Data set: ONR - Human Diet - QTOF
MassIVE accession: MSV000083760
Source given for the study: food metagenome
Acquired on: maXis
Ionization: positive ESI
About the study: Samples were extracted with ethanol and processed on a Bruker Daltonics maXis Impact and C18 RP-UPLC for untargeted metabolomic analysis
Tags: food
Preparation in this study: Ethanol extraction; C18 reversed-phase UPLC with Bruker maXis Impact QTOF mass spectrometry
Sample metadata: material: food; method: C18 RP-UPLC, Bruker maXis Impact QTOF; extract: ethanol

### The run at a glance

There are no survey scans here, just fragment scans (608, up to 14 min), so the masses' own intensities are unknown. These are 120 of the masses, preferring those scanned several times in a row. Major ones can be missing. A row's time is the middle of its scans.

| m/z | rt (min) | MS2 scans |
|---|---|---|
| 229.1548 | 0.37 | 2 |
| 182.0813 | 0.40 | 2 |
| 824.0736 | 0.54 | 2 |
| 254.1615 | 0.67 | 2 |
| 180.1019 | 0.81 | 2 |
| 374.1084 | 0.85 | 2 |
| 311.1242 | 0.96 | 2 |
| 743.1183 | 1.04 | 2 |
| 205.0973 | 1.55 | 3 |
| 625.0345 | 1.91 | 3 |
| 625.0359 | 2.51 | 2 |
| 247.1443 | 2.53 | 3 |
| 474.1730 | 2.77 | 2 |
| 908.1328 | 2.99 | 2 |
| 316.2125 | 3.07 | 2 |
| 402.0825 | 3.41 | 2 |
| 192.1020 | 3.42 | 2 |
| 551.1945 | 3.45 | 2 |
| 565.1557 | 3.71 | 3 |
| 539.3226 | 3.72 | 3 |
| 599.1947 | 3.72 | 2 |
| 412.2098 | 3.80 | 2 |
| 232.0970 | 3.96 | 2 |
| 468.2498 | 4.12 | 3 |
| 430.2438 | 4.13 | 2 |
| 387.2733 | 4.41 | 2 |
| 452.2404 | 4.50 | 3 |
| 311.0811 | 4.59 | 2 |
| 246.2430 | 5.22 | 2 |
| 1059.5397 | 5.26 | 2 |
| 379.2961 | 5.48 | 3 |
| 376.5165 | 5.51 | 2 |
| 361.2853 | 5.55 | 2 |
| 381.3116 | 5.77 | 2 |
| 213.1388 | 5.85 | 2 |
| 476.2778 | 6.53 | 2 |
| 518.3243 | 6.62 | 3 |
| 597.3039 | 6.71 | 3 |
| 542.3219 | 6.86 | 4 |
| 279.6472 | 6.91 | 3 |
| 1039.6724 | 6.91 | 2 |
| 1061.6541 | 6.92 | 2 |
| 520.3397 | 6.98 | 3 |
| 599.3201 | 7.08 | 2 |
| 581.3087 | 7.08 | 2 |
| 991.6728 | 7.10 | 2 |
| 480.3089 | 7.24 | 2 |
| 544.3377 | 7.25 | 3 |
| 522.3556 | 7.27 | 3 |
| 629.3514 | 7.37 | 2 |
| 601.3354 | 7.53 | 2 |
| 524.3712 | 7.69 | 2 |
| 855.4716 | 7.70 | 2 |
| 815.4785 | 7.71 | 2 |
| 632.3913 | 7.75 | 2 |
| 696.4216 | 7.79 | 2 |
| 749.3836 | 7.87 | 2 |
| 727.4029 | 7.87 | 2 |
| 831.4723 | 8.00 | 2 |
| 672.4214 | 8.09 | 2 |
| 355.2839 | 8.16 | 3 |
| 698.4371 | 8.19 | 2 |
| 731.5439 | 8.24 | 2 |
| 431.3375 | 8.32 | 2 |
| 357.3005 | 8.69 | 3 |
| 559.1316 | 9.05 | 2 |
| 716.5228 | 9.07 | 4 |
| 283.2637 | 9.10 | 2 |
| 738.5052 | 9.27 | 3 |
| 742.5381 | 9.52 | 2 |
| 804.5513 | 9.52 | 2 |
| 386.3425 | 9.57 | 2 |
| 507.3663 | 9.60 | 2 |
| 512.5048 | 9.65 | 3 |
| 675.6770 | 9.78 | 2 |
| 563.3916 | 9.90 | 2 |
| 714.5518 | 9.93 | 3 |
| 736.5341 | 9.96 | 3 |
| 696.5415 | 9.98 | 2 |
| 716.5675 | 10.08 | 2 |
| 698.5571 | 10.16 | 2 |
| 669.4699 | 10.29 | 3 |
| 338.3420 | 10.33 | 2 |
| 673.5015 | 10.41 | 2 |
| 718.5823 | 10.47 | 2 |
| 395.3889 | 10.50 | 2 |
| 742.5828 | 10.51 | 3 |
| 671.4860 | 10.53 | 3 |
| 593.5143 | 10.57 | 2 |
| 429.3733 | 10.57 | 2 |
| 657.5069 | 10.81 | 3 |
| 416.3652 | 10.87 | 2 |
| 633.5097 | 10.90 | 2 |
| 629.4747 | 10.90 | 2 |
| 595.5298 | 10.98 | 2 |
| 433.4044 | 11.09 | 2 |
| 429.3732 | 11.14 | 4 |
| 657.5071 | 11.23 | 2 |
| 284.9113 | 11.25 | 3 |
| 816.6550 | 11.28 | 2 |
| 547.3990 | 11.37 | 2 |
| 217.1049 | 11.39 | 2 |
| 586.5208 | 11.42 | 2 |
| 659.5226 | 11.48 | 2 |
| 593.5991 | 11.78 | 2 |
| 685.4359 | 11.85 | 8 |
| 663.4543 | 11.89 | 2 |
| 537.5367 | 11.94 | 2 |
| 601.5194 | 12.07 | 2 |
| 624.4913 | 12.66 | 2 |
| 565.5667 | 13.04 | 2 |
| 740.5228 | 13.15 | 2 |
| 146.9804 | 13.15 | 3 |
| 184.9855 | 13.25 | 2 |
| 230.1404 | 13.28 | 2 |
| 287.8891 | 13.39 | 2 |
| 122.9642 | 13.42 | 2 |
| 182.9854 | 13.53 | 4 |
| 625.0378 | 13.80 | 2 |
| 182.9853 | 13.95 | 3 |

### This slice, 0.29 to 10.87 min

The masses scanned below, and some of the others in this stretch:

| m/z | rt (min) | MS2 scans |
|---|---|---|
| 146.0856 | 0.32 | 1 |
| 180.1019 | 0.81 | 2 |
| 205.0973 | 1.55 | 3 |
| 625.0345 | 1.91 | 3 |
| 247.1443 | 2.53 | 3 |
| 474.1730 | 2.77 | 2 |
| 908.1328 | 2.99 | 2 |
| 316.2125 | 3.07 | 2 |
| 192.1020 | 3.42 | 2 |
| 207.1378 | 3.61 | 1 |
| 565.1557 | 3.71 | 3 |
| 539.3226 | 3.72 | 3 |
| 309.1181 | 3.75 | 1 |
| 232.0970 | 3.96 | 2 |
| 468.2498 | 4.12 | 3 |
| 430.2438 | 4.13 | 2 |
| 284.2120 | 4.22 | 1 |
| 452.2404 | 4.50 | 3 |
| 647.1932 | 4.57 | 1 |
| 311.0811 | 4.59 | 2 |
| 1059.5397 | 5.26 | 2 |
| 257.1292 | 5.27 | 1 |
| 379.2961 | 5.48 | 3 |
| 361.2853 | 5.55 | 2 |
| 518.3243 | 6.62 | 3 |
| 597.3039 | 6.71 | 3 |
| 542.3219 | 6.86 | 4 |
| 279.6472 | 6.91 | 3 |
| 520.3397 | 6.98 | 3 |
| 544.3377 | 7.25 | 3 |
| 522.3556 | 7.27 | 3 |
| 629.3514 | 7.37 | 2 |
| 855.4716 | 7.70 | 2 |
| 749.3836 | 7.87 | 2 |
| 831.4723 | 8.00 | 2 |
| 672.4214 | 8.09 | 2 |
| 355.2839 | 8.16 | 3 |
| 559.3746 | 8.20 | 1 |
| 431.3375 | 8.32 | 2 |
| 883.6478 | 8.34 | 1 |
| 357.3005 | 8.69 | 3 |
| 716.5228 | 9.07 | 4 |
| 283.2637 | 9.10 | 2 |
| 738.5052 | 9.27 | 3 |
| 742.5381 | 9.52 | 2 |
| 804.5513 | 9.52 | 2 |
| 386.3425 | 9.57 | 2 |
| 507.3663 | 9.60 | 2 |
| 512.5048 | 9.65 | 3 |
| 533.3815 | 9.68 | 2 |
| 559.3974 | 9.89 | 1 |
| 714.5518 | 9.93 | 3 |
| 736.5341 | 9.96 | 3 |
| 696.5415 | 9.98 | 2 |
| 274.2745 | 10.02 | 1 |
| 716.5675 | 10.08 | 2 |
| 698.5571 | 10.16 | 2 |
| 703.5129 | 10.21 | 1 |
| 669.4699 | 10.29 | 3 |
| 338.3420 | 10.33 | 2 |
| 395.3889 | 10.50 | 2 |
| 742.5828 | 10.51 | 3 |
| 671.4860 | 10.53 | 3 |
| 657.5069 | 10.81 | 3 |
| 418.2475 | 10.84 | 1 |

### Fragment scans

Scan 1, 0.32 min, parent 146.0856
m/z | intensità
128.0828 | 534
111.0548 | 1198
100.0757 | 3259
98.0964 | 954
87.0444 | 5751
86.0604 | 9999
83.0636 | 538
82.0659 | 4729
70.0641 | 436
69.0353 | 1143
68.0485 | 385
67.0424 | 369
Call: Small ions: 98.0964 C6H12N+. No confident formula. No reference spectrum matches.

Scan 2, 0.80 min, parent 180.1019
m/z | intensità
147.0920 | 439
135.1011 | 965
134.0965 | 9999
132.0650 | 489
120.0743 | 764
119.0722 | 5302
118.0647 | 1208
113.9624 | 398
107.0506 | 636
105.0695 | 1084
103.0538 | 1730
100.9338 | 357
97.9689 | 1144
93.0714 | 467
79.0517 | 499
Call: Likely formula C10H13NO2 ([M+H]+, ion C10H14NO2+). A better scan would help confirm this.
Annotated peaks: 103.0538 = C8H7+; 105.0695 = C8H9+; 118.0647 = C8H8N+; 119.0722 = C8H9N+•; 134.0965 = C9H12N+

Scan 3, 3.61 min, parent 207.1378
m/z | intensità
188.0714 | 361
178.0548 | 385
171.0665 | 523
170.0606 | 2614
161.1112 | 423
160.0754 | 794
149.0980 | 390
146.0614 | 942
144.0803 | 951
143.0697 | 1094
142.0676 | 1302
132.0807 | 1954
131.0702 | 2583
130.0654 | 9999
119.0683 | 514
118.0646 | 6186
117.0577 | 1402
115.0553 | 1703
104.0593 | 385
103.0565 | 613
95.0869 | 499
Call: Small ions: 132.0807 C9H10N+. No confident formula. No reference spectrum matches.

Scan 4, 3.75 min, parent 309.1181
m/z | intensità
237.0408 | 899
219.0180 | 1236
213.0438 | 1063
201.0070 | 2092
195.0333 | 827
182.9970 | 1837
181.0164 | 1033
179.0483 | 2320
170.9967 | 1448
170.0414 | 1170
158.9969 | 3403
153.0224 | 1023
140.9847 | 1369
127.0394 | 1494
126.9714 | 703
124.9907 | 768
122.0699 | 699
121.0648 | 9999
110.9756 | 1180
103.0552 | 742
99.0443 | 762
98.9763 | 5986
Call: Small ions: 127.0394 C6H7O3+, 99.0443 C5H7O2+. No confident formula. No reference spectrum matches.

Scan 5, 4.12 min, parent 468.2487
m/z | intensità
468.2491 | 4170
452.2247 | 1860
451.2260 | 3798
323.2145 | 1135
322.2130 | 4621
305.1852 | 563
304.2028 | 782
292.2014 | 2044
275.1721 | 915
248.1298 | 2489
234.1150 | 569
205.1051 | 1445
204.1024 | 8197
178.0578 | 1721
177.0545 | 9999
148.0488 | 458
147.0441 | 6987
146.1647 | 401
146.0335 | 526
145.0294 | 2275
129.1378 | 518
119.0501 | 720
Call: Tentatively COc1cc(C=CC(=O)NCCCCN(CCCN)C(=O)C=Cc2ccc(O)cc2)ccc1O or a related isomer (C26H33N3O5, [M+H]+). Likely class: Cinnamic acids and derivatives.
Annotated peaks: 119.0501 = C8H7O+; 145.0294 = C9H5O2+; 146.1647 = C7H20N3+; 147.0441 = C9H7O2+; 177.0545 = C10H9O3+; 204.1024 = C12H14NO2+; 304.2028 = C17H26N3O2+; 322.2130 = C17H28N3O3+; 468.2491 = C26H34N3O5+ precursor
Possible structures for C26H33N3O5 [M+H]+ (probability): COc1cc(C=CC(=O)NCCCCN(CCCN)C(=O)C=Cc2ccc(O)cc2)ccc1O, p=0.12; COc1cc(C=CC(=O)NCCCCNCCCNC(=O)C=Cc2ccc(O)cc2)ccc1O, p=0.11; COc1cc(C=CC(=O)N(CCCCN)CCCNC(=O)C=Cc2ccc(O)cc2)ccc1O, p=0.10; COc1cc(C=CC(=O)NCCCNCCCCNC(=O)C=Cc2ccc(O)cc2)ccc1O, p=0.05; something else, p=0.62

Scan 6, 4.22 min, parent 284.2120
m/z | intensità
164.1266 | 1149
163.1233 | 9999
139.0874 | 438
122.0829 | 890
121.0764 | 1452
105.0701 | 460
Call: Ion formula probably C18H26N3+.
Annotated peaks: 105.0701 = C8H9+; 121.0764 = C7H9N2+; 163.1233 = C10H15N2+

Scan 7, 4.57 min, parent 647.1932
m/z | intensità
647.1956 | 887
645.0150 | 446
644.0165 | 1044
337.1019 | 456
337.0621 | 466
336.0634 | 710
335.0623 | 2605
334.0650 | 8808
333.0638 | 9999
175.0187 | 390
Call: Candidate ion formulas, none certain: C26H35N2O17+, score 0.11. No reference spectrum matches.

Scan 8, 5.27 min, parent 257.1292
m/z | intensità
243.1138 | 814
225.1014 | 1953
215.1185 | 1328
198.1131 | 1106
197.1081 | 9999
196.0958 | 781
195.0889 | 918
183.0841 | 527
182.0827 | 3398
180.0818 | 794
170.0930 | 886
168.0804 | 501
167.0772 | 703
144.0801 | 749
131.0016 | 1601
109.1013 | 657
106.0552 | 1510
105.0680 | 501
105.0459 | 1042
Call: Neutral losses: C2H2O to 215.1185, C2H4O2 to 197.1081. Small ions: 109.1013 C8H13+. No confident formula. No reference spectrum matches.

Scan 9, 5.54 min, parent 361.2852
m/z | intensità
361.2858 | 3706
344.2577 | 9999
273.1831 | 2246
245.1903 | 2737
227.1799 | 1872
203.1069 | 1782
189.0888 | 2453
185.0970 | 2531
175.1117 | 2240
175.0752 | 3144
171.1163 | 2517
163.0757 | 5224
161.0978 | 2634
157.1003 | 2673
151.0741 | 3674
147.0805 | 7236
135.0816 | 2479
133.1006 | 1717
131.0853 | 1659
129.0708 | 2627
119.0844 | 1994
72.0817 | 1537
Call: The ion is C22H37N2O2+.
Annotated peaks: 72.0817 = C4H10N+; 129.0708 = C10H9+; 131.0853 = C10H11+; 133.1006 = C10H13+; 135.0816 = C9H11O+; 147.0805 = C10H11O+; 163.0757 = C10H11O2+; 171.1163 = C13H15+; 175.0752 = C11H11O2+; 175.1117 = C12H15O+; 185.0970 = C13H13O+; 203.1069 = C13H15O2+; 227.1799 = C17H23+; 245.1903 = C17H25O+; 361.2858 = C22H37N2O2+ precursor

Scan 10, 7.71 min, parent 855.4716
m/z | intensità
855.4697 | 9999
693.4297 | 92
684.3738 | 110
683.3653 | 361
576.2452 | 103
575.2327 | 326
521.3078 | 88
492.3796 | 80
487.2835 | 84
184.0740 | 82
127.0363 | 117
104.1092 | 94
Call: Ion formula probably C42H72NaO16+.
Annotated peaks: 127.0363 = C4H8NaO3+; 521.3078 = C27H46NaO8+; 683.3653 = C35H55O13+; 684.3738 = C35H56O13+•; 693.4297 = C31H65O16+; 855.4697 = C42H72NaO16+ precursor

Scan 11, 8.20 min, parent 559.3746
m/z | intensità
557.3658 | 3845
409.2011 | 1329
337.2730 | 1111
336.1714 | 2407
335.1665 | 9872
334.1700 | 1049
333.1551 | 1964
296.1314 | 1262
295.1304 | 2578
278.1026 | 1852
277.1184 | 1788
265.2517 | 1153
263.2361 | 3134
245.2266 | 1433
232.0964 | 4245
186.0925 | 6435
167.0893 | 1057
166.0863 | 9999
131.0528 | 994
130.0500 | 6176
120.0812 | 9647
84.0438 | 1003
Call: Likely formula C32H50N2O6 ([M+H]+, ion C32H51N2O6+). A better scan would help confirm this.
Annotated peaks: 84.0438 = C4H6NO+; 120.0812 = C8H10N+; 130.0500 = C5H8NO3+; 166.0863 = C9H12NO2+; 186.0925 = C12H12NO+; 232.0964 = C13H14NO3+; 245.2266 = C18H29+; 277.1184 = C14H17N2O4+; 278.1026 = C14H16NO5+; 295.1304 = C14H19N2O5+
Possible structures for C32H50N2O6 [M+H]+ (probability): CCCCCCCCC=CCCCCCCCC(=O)NC(CCC(=O)NC(Cc1ccccc1)C(=O)O)C(=O)O (in silico), p=0.18; something else, p=0.82

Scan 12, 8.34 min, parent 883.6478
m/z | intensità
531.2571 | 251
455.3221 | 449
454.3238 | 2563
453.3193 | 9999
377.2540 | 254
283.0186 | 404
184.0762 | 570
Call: Tentatively [2-(2,3-dihydroxypropoxy)-3-hydroxypropyl] octadec-9-enoate, CCCCCCCCC=CCCCCCCCC(=O)OCC(CO)OCC(O)CO or a related isomer (C24H46O6, [2M+Na]+). Likely class: Glycerolipids. This ion alone may not settle the call.
Annotated peaks: 453.3193 = C24H46NaO6+

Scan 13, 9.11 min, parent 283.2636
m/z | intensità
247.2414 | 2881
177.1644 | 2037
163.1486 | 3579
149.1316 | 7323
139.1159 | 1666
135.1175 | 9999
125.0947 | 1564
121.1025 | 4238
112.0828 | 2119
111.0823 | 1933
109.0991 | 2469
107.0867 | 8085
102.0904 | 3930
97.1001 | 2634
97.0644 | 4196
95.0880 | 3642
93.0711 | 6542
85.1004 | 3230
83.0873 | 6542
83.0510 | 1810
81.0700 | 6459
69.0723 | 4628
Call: The ion is C18H35O2+. A better scan would help confirm this.

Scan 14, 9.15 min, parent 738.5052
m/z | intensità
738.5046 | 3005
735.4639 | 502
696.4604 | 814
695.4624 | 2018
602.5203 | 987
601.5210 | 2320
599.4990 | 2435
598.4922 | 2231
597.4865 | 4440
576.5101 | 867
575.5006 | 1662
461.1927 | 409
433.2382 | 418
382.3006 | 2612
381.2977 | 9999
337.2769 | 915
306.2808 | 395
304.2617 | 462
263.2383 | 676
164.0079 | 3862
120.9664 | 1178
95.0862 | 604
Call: Likely formula C39H74NO8P ([M+Na]+, ion C39H74NNaO8P+). Likely class: Glycerophospholipids.
Annotated peaks: 95.0862 = C7H11+; 164.0079 = C2H8NNaO4P+; 263.2383 = C18H31O+; 304.2617 = C18H35NNaO+; 381.2977 = C21H42NaO4+; 575.5006 = C35H68NaO4+; 695.4624 = C37H69NaO8P+; 696.4604 = C36H68NNaO8P+; 738.5046 = C39H74NNaO8P+ precursor

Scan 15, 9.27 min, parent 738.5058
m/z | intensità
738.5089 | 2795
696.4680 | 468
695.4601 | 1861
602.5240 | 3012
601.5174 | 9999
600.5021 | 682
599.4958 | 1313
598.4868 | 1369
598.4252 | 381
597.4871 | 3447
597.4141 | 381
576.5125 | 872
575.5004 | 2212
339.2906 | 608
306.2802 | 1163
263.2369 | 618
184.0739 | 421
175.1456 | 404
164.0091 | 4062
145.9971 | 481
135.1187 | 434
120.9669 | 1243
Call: Likely formula C39H74NO8P ([M+Na]+, ion C39H74NNaO8P+). Likely class: Glycerophospholipids.
Annotated peaks: 145.9971 = C2H6NNaO3P+; 164.0091 = C2H8NNaO4P+; 263.2369 = C18H31O+; 306.2802 = C20H36NO+; 339.2906 = C21H39O3+; 575.5004 = C35H68NaO4+; 601.5174 = C37H70NaO4+; 738.5089 = C39H74NNaO8P+ precursor

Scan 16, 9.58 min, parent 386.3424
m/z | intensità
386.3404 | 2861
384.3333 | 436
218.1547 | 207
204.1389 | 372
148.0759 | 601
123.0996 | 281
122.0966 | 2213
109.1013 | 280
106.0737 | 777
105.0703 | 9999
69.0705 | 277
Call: Tentatively the lipid FA 18:1 amide of phenethylamine (C26H43NO, [M+H]+).
Annotated peaks: 105.0703 = C8H9+; 122.0966 = C8H12N+; 148.0759 = C9H10NO+

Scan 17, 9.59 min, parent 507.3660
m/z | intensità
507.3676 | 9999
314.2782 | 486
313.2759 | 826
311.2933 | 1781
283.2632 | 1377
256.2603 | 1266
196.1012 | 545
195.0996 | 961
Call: The ion is C28H52NaO6+. A better scan would help confirm this.

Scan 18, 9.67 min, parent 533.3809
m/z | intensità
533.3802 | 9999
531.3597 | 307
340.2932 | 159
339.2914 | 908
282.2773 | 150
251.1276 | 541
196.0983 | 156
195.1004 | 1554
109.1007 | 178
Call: Likely formula C30H54O6 ([M+Na]+, ion C30H54NaO6+). Likely class: Glycerolipids.
Annotated peaks: 109.1007 = C8H13+; 195.1004 = C9H16NaO3+; 251.1276 = C14H19O4+; 533.3802 = C30H54NaO6+ precursor

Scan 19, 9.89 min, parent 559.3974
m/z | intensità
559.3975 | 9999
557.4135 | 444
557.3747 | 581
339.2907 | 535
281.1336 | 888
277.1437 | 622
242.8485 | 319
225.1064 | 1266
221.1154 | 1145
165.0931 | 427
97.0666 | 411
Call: Ion formula probably C32H56NaO6+. A better scan would help confirm this.

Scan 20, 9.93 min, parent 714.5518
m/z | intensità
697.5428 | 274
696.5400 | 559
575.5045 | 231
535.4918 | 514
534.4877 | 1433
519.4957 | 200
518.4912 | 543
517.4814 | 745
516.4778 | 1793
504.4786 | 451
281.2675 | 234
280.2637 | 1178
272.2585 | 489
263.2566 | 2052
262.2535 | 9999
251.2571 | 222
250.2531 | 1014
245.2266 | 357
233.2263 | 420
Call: Tentatively the lipid HexCer 34:2;O3 (C40H75NO9, [M+H]+).
Annotated peaks: 233.2263 = C17H29+; 250.2531 = C17H32N+; 262.2535 = C18H32N+; 272.2585 = C16H34NO2+; 280.2637 = C18H34NO+; 504.4786 = C33H62NO2+; 516.4778 = C34H62NO2+; 534.4877 = C34H64NO3+; 696.5400 = C40H74NO8+

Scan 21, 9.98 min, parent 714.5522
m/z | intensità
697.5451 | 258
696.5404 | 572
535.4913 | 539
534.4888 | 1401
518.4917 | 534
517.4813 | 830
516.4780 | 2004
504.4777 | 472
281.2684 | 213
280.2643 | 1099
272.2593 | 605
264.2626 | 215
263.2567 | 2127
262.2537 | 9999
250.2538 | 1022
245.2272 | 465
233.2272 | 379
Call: Tentatively the lipid HexCer 34:2;O3 (C40H75NO9, [M+H]+).
Annotated peaks: 245.2272 = C18H29+; 250.2538 = C17H32N+; 262.2537 = C18H32N+; 272.2593 = C16H34NO2+; 280.2643 = C18H34NO+; 504.4777 = C33H62NO2+; 516.4780 = C34H62NO2+; 534.4888 = C34H64NO3+; 696.5404 = C40H74NO8+

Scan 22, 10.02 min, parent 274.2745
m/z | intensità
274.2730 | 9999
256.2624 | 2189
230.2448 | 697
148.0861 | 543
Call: Ion formula probably C16H36NO2+.

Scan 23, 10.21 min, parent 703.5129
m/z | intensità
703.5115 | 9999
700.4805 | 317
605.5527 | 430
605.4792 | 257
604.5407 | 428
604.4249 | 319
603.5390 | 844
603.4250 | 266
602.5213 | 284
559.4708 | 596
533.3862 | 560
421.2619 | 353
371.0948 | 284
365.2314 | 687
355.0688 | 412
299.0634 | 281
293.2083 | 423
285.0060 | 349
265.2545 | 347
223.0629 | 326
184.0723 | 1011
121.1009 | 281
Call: No confident formula. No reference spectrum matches.

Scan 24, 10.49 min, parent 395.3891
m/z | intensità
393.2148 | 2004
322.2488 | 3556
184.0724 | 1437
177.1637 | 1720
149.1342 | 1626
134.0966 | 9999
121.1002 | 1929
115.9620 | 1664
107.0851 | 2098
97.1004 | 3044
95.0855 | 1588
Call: Small ions: 134.0966 C9H12N+, 95.0855 C7H11+. No confident formula. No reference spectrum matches.

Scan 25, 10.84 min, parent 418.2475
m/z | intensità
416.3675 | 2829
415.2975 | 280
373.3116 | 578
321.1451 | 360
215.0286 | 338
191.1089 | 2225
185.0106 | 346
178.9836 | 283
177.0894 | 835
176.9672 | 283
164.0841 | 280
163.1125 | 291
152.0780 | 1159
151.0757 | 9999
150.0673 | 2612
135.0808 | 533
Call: Small ions: 151.0757 C9H11O2+, 135.0808 C9H11O+. No confident formula. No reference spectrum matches.

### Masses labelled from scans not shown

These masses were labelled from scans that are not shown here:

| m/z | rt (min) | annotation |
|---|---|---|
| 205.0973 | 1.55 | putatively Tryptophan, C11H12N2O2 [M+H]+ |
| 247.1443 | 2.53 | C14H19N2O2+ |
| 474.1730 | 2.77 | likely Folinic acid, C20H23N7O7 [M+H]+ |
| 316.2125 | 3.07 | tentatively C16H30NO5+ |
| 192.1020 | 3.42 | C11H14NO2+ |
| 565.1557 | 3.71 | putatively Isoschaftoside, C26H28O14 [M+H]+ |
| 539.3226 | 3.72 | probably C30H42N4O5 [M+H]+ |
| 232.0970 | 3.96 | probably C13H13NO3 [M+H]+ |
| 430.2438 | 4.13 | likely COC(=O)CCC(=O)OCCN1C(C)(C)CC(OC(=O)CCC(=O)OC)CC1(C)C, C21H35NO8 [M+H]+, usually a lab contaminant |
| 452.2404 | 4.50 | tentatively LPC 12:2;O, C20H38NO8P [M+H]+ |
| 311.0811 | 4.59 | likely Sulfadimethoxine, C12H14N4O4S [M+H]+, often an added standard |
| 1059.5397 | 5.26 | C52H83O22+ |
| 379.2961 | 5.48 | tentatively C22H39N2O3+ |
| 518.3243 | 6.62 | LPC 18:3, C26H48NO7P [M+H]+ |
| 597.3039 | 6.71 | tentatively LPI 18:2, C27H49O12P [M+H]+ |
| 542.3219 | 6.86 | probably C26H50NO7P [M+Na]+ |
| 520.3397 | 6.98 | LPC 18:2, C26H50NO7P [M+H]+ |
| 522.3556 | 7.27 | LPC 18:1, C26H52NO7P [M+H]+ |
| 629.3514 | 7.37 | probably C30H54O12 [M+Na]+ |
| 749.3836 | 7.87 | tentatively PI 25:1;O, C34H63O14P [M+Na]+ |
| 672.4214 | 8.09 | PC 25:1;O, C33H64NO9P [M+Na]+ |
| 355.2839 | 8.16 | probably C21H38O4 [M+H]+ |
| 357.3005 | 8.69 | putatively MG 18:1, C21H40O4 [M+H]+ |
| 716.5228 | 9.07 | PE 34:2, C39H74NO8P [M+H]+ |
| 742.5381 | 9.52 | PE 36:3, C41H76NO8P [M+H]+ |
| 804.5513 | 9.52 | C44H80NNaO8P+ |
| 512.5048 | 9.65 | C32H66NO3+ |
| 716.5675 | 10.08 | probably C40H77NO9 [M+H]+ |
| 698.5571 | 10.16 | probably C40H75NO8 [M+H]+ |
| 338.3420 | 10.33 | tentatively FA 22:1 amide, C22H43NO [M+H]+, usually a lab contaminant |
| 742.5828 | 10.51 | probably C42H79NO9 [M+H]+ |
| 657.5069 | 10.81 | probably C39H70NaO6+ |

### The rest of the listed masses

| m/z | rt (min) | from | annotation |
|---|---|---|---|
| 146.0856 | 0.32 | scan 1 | not assigned |
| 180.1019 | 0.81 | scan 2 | probably C10H13NO2 [M+H]+ |
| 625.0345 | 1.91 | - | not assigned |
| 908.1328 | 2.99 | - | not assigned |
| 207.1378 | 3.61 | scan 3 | not assigned |
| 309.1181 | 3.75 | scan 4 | not assigned |
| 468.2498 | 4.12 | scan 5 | tentatively COc1cc(C=CC(=O)NCCCCN(CCCN)C(=O)C=Cc2ccc(O)cc2)ccc1O or an isomer, C26H33N3O5 [M+H]+ |
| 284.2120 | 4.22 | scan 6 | tentatively C18H26N3+ |
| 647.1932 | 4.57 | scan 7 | not assigned |
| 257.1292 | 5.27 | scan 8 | not assigned |
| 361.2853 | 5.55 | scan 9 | C22H37N2O2+ |
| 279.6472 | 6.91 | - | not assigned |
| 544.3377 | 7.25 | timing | probably [M+Na]+ of the molecule that gives 522.3556 (LPC 18:1) |
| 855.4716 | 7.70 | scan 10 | tentatively C42H72NaO16+ |
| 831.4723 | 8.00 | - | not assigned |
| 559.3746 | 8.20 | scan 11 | probably C32H50N2O6 [M+H]+ |
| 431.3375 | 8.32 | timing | probably [M+H]+ of the molecule that gives 883.6478 (C24H46O6) |
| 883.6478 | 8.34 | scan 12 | tentatively [2-(2,3-dihydroxypropoxy)-3-hydroxypropyl] octadec-9-enoate or an isomer, C24H46O6 [2M+Na]+ |
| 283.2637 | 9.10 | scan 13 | probably C18H35O2+ |
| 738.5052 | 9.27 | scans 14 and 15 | probably C39H74NO8P [M+Na]+ |
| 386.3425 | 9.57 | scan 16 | tentatively FA 18:1 amide of phenethylamine, C26H43NO [M+H]+ |
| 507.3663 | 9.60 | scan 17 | probably C28H52NaO6+ |
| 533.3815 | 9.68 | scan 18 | probably C30H54O6 [M+Na]+ |
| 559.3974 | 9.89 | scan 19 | tentatively C32H56NaO6+ |
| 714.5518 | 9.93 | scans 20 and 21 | tentatively HexCer 34:2;O3, C40H75NO9 [M+H]+ |
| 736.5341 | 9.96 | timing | probably [M+Na]+ of the molecule that gives 714.5518 (tentatively HexCer 34:2;O3) |
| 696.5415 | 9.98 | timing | probably [M+H-H2O]+ of the molecule that gives 714.5518 (tentatively HexCer 34:2;O3) |
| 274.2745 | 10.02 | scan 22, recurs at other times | tentatively C16H36NO2+ (perhaps background, or a peak's tail) |
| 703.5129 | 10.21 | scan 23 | not assigned |
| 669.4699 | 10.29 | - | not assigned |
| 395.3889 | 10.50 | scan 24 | not assigned |
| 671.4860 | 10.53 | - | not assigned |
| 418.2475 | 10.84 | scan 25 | not assigned |

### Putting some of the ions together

- At 7.27 min, 2 masses probably come from one molecule, LPC 18:1 (C26H52NO7P): 522.3556 [M+H]+ and 544.3377 [M+Na]+.
- At 8.34 min, 2 masses probably come from one molecule, tentatively [2-(2,3-dihydroxypropoxy)-3-hydroxypropyl] octadec-9-enoate or an isomer (C24H46O6): 883.6478 [2M+Na]+ and 431.3375 [M+H]+.
- At 9.93 min, 3 masses probably come from one molecule, tentatively HexCer 34:2;O3 (C40H75NO9): 714.5518 [M+H]+, 736.5341 [M+Na]+ and 696.5415 [M+H-H2O]+.